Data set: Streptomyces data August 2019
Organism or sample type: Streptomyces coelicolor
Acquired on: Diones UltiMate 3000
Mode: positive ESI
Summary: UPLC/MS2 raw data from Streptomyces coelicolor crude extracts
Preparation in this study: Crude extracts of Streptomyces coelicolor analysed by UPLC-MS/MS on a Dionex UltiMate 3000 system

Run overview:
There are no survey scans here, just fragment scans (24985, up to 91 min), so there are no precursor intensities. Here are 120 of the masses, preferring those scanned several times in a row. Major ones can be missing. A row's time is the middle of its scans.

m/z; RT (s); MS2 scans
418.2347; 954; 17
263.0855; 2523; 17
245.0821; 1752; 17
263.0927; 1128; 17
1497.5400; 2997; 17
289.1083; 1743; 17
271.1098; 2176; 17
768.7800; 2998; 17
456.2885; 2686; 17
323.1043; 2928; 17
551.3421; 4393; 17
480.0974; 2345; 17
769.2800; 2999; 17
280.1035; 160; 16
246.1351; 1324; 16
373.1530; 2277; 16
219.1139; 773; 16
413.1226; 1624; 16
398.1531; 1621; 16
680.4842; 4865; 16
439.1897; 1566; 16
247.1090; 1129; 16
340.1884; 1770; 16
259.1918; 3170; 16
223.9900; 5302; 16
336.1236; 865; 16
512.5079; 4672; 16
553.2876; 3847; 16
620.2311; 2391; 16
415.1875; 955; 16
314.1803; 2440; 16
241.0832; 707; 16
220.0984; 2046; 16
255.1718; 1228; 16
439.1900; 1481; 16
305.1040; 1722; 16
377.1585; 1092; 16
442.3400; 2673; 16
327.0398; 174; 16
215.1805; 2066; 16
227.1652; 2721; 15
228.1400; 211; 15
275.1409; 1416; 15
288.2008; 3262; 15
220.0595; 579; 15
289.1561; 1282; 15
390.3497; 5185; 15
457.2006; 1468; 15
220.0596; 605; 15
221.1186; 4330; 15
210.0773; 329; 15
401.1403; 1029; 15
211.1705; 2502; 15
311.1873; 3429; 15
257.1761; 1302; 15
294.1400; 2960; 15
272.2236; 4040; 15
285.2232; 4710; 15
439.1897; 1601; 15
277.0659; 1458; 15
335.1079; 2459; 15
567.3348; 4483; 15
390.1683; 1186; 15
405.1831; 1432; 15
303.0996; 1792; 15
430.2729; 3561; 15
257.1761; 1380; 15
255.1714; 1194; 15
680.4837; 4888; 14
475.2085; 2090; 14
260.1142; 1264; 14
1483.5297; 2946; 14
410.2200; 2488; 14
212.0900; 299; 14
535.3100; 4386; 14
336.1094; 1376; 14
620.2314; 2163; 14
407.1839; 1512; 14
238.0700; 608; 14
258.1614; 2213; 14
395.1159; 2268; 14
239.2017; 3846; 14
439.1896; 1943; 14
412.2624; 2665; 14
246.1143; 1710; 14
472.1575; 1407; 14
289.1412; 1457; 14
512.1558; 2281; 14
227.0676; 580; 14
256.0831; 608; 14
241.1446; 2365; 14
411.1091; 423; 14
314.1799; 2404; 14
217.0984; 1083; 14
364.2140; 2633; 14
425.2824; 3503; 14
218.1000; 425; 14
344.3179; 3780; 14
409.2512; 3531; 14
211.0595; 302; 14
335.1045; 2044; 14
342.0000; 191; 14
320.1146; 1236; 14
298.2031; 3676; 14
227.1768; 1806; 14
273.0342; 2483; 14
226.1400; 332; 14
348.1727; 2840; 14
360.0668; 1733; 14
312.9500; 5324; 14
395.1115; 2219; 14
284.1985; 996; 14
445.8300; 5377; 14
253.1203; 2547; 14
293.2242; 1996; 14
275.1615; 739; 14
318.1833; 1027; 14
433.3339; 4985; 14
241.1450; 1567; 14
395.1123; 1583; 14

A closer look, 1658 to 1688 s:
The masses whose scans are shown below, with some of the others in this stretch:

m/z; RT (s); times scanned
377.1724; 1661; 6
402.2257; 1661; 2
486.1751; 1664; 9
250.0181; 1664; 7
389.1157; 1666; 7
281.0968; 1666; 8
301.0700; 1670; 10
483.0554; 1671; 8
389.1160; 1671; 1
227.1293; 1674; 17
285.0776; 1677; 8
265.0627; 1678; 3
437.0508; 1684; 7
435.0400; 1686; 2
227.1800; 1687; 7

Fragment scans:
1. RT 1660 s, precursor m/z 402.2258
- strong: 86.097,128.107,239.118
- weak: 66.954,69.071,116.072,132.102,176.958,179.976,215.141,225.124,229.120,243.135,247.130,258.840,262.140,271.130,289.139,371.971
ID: Ion formula probably C18H32N3O7+. Confidence 0.66.
Peak assignments:
  m/z 86.097 C5H12N+
  m/z 128.107 C7H14NO+
  m/z 132.102 C6H14NO2+
  m/z 239.118 C15H15N2O+
  m/z 243.135 C11H19N2O4+
  m/z 271.130 C12H19N2O5+

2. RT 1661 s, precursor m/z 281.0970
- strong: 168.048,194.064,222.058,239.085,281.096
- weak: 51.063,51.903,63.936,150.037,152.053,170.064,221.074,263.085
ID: Composition C13H17N2O3S+; not identified further. Confidence 1.00.
Peak assignments:
  m/z 150.037 C8H8NS+
  m/z 152.053 C8H10NS+
  m/z 168.048 C8H10NOS+
  m/z 194.064 C10H12NOS+
  m/z 222.058 C11H12NO2S+
  m/z 239.085 C11H15N2O2S+
  m/z 281.096 C13H17N2O3S+ (precursor)

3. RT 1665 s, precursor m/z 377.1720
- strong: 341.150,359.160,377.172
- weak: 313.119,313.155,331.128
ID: Ion formula probably C19H25N2O6+. Confidence 0.85.
Peak assignments:
  m/z 341.150 C19H21N2O4+
  m/z 359.160 C19H23N2O5+
  m/z 377.172 C19H25N2O6+ (precursor)

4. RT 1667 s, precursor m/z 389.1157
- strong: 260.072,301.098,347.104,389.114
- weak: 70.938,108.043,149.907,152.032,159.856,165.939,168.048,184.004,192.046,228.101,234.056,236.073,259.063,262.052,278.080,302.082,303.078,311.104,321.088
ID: Ion formula probably C17H22N2NaO5S+. Confidence 0.53.
Peak assignments:
  m/z 108.043 C4H7NNaO+
  m/z 152.032 C5H7NNaO3+
  m/z 168.048 C8H10NOS+
  m/z 228.101 C12H15NNaO2+
  m/z 236.073 C10H15NNaO2S+
  m/z 260.072 C12H15NNaO2S+
  m/z 262.052 C11H13NNaO3S+
  m/z 301.098 C14H18N2NaO2S+
  m/z 303.078 C13H16N2NaO3S+
  m/z 321.088 C13H18N2NaO4S+
  m/z 347.104 C15H20N2NaO4S+
  m/z 389.114 C17H22N2NaO5S+ (precursor)

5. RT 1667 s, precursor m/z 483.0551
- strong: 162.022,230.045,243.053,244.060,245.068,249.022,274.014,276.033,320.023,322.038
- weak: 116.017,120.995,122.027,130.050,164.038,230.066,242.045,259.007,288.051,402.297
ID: Ion formula probably C19H19N2O9S2+. Confidence 0.69.
Peak assignments:
  m/z 162.022 C5H8NO3S+
  m/z 164.038 C5H10NO3S+
  m/z 230.045 C12H8NO4+
  m/z 242.045 C13H8NO4+
  m/z 244.060 C13H10NO4+
  m/z 276.033 C13H10NO4S+
  m/z 320.023 C14H10NO6S+

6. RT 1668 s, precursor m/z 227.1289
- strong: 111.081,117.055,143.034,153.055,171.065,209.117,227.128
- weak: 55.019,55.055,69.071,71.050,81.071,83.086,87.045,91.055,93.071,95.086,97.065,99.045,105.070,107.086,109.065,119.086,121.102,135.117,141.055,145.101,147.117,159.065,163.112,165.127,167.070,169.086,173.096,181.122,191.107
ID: Ion C12H19O4+, likely [M+H]+ of C12H18O4; structure open. Confidence 0.99.
Peak assignments:
  m/z 55.019 C3H3O+
  m/z 55.055 C4H7+
  m/z 69.071 C5H9+
  m/z 71.050 C4H7O+
  m/z 81.071 C6H9+
  m/z 83.086 C6H11+
  m/z 93.071 C7H9+
  m/z 95.086 C7H11+
  m/z 97.065 C6H9O+
  m/z 99.045 C5H7O2+
  m/z 105.070 C8H9+
  m/z 107.086 C8H11+
  m/z 109.065 C7H9O+
  m/z 111.081 C7H11O+
  m/z 117.055 C5H9O3+
  m/z 119.086 C9H11+
  m/z 121.102 C9H13+
  m/z 135.117 C10H15+
  m/z 141.055 C7H9O3+
  m/z 143.034 C6H7O4+
  m/z 145.101 C11H13+
  m/z 147.117 C11H15+
  m/z 153.055 C8H9O3+
  m/z 159.065 C7H11O4+
  m/z 163.112 C11H15O+
  m/z 165.127 C11H17O+
  m/z 169.086 C9H13O3+
  m/z 171.065 C8H11O4+
  m/z 173.096 C12H13O+
  m/z 181.122 C11H17O2+
  m/z 191.107 C12H15O2+
  m/z 209.117 C12H17O3+
  m/z 227.128 C12H19O4+ (precursor)

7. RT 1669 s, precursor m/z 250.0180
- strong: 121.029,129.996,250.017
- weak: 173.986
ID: Ion C11H8NO4S+, likely [M+H]+ of C11H7NO4S; structure open. Confidence 0.99.
Candidates for C11H7NO4S [M+H]+, with the chance of each:
  O=C(O)c1csc(C(=O)c2ccc(O)cc2)n1 (in silico): 0.08
  O=C(O)c1csc(C(=O)c2ccccc2O)n1 (in silico): 0.04
  not listed: 0.88
Peak assignments:
  m/z 121.029 C7H5O2+
  m/z 129.996 C4H4NO2S+
  m/z 250.017 C11H8NO4S+ (precursor)

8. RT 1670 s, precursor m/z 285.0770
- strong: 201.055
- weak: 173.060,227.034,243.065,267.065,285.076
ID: Ion C16H13O5+, likely [M+H]+ of C16H12O5; structure open. Confidence 0.97.
Candidates for C16H12O5 [M+H]+, with the chance of each:
  5-[(4-hydroxy-6-oxopyran-2-yl)methyl]-2-methylchromen-4-one, Cc1cc(=O)c2c(Cc3cc(O)cc(=O)o3)cccc2o1: 0.36
  Dehydromutactin, Cc1cc(O)c2c(O)cccc2c1-c1cc(O)cc(=O)o1: 0.12
  not listed: 0.52
Peak assignments:
  m/z 173.060 C11H9O2+
  m/z 201.055 C12H9O3+
  m/z 227.034 C13H7O4+
  m/z 243.065 C14H11O4+
  m/z 267.065 C16H11O4+
  m/z 285.076 C16H13O5+ (precursor)

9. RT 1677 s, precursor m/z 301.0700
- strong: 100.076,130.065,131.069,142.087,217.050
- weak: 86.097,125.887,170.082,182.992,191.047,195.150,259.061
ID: Fragments with one fitting formula: 130.065 C9H8N+, 100.076 C5H10NO+, 86.097 C5H12N+. Often a marker: 130.065 (indole methylene); isomers are possible.

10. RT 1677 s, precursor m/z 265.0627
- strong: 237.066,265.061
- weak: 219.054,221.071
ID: Ion C15H9N2O3+, likely [M+H]+ of C15H8N2O3; structure open. Confidence 0.98. Class: Indolonaphthyridine alkaloids.
Candidates for C15H8N2O3 [M+H]+, with the chance of each:
  O=C(O)c1cc2c3ccccc3n3c(=O)ccc(n1)c23: 0.43
  O=C1C(O)=Cc2ccnc3c2c1nc1ccc(O)cc13: 0.14
  not listed: 0.43
Peak assignments:
  m/z 221.071 C14H9N2O+
  m/z 237.066 C14H9N2O2+
  m/z 265.061 C15H9N2O3+ (precursor)

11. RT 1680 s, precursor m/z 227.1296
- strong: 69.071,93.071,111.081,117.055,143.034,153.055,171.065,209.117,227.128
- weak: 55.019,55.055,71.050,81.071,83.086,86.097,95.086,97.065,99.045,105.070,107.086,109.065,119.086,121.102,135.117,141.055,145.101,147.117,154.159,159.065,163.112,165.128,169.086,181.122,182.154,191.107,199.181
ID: Neutral losses: 2 H2O to 191.107, C4H8 to 171.065, C5H8 to 159.065, C5H8O4 to 95.086. Fragments with one fitting formula: 147.117 C11H15+, 135.117 C10H15+, 121.102 C9H13+, 119.086 C9H11+, 117.055 C5H9O3+, 111.081 C7H11O+, 109.065 C7H9O+, 107.086 C8H11+, 105.070 C8H9+, 99.045 C5H7O2+, 97.065 C6H9O+, 95.086 C7H11+, 93.071 C7H9+, 86.097 C5H12N+, 83.086 C6H11+, 81.071 C6H9+, 71.050 C4H7O+, 69.071 C5H9+, 55.055 C4H7+, 55.019 C3H3O+. Often a marker: 86.097 (leucine or isoleucine immonium); isomers are possible.

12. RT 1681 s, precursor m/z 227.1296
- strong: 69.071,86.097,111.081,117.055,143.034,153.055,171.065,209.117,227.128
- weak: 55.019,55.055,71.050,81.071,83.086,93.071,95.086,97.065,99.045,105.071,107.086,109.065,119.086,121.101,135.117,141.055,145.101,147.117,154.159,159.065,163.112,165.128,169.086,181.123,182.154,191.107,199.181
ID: Neutral losses: C4H8 to 171.065, C5H8 to 159.065, C5H8O4 to 95.086, C6H10O4 to 81.071. Fragments with one fitting formula: 147.117 C11H15+, 135.117 C10H15+, 121.101 C9H13+, 119.086 C9H11+, 117.055 C5H9O3+, 111.081 C7H11O+, 109.065 C7H9O+, 107.086 C8H11+, 105.071 C8H9+, 99.045 C5H7O2+, 97.065 C6H9O+, 95.086 C7H11+, 93.071 C7H9+, 86.097 C5H12N+, 83.086 C6H11+, 81.071 C6H9+, 71.050 C4H7O+, 69.071 C5H9+, 55.055 C4H7+, 55.019 C3H3O+. Often a marker: 86.097 (leucine or isoleucine immonium); isomers are possible.

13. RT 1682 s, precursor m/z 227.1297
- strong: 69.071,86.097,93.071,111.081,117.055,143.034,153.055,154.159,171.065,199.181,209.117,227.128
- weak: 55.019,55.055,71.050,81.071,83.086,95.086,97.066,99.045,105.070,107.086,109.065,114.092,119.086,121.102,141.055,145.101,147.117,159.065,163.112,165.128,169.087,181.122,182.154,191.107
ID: Neutral losses: 2 H2O to 191.107, C4H8 to 171.065, C5H8 to 159.065, C5H8O4 to 95.086. Fragments with one fitting formula: 147.117 C11H15+, 121.102 C9H13+, 119.086 C9H11+, 117.055 C5H9O3+, 111.081 C7H11O+, 109.065 C7H9O+, 107.086 C8H11+, 105.070 C8H9+, 99.045 C5H7O2+, 97.066 C6H9O+, 95.086 C7H11+, 93.071 C7H9+, 83.086 C6H11+, 81.071 C6H9+, 71.050 C4H7O+, 69.071 C5H9+, 55.055 C4H7+, 55.019 C3H3O+.

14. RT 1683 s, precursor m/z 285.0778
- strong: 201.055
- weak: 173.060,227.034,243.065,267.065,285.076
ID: Ion C16H13O5+, likely [M+H]+ of C16H12O5; structure open. Confidence 0.97.
Candidates for C16H12O5 [M+H]+, with the chance of each:
  5-[(4-hydroxy-6-oxopyran-2-yl)methyl]-2-methylchromen-4-one, Cc1cc(=O)c2c(Cc3cc(O)cc(=O)o3)cccc2o1: 0.36
  Dehydromutactin, Cc1cc(O)c2c(O)cccc2c1-c1cc(O)cc(=O)o1: 0.12
  not listed: 0.52
Peak assignments:
  m/z 173.060 C11H9O2+
  m/z 201.055 C12H9O3+
  m/z 227.034 C13H7O4+
  m/z 243.065 C14H11O4+
  m/z 267.065 C16H11O4+
  m/z 285.076 C16H13O5+ (precursor)

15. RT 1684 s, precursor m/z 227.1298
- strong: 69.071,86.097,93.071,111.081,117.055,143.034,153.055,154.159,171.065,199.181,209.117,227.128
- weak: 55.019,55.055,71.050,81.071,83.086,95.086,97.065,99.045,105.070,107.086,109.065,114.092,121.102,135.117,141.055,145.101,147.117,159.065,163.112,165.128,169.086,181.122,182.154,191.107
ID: Neutral losses: C4H8 to 171.065, C5H8 to 159.065, C5H8O4 to 95.086, C6H10O4 to 81.071. Fragments with one fitting formula: 147.117 C11H15+, 135.117 C10H15+, 121.102 C9H13+, 117.055 C5H9O3+, 111.081 C7H11O+, 109.065 C7H9O+, 107.086 C8H11+, 105.070 C8H9+, 99.045 C5H7O2+, 97.065 C6H9O+, 95.086 C7H11+, 93.071 C7H9+, 86.097 C5H12N+, 83.086 C6H11+, 81.071 C6H9+, 71.050 C4H7O+, 69.071 C5H9+, 55.055 C4H7+, 55.019 C3H3O+. Often a marker: 86.097 (leucine or isoleucine immonium); isomers are possible.

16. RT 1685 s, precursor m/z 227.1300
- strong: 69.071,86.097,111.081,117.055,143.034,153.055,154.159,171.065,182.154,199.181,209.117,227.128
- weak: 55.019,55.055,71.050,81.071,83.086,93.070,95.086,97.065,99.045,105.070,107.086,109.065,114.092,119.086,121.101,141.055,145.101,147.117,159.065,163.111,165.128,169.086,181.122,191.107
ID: Fragments with one fitting formula: 147.117 C11H15+, 121.101 C9H13+, 117.055 C5H9O3+, 111.081 C7H11O+, 107.086 C8H11+, 105.070 C8H9+, 99.045 C5H7O2+, 95.086 C7H11+, 93.070 C7H9+, 86.097 C5H12N+, 83.086 C6H11+, 71.050 C4H7O+, 69.071 C5H9+, 55.019 C3H3O+. Often a marker: 86.097 (leucine or isoleucine immonium); isomers are possible.

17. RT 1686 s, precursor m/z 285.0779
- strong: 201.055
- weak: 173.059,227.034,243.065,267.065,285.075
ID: Ion C16H13O5+, likely [M+H]+ of C16H12O5; structure open. Confidence 0.97.
Candidates for C16H12O5 [M+H]+, with the chance of each:
  5-[(4-hydroxy-6-oxopyran-2-yl)methyl]-2-methylchromen-4-one, Cc1cc(=O)c2c(Cc3cc(O)cc(=O)o3)cccc2o1: 0.36
  Dehydromutactin, Cc1cc(O)c2c(O)cccc2c1-c1cc(O)cc(=O)o1: 0.12
  not listed: 0.52
Peak assignments:
  m/z 173.059 C11H9O2+
  m/z 201.055 C12H9O3+
  m/z 227.034 C13H7O4+
  m/z 243.065 C14H11O4+
  m/z 267.065 C16H11O4+
  m/z 285.075 C16H13O5+ (precursor)

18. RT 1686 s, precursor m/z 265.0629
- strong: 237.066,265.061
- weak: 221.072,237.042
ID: Ion C15H9N2O3+, likely [M+H]+ of C15H8N2O3; structure open. Confidence 0.98.
Candidates for C15H8N2O3 [M+H]+, with the chance of each:
  O=C(O)c1cc2c3ccccc3n3c(=O)ccc(n1)c23: 0.43
  O=C1C(O)=Cc2ccnc3c2c1nc1ccc(O)cc13: 0.14
  not listed: 0.43
Peak assignments:
  m/z 221.072 C14H9N2O+
  m/z 237.066 C14H9N2O2+
  m/z 265.061 C15H9N2O3+ (precursor)

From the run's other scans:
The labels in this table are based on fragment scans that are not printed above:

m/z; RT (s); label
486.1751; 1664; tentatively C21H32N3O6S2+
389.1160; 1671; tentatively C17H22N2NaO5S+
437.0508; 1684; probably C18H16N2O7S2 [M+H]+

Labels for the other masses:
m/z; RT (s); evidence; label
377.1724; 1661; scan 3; tentatively C19H25N2O6+
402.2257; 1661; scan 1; tentatively C18H32N3O7+
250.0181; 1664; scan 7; probably C11H7NO4S [M+H]+
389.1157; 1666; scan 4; tentatively C17H22N2NaO5S+
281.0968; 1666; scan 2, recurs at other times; C13H17N2O3S+ (perhaps background, or a peak's tail)
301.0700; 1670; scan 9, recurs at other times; unknown (perhaps background, or a peak's tail)
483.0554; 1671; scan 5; tentatively C19H19N2O9S2+
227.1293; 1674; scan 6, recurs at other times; probably C12H18O4 [M+H]+ (perhaps background, or a peak's tail)
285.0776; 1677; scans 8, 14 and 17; probably C16H12O5 [M+H]+
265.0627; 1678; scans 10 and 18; probably C15H8N2O3 [M+H]+
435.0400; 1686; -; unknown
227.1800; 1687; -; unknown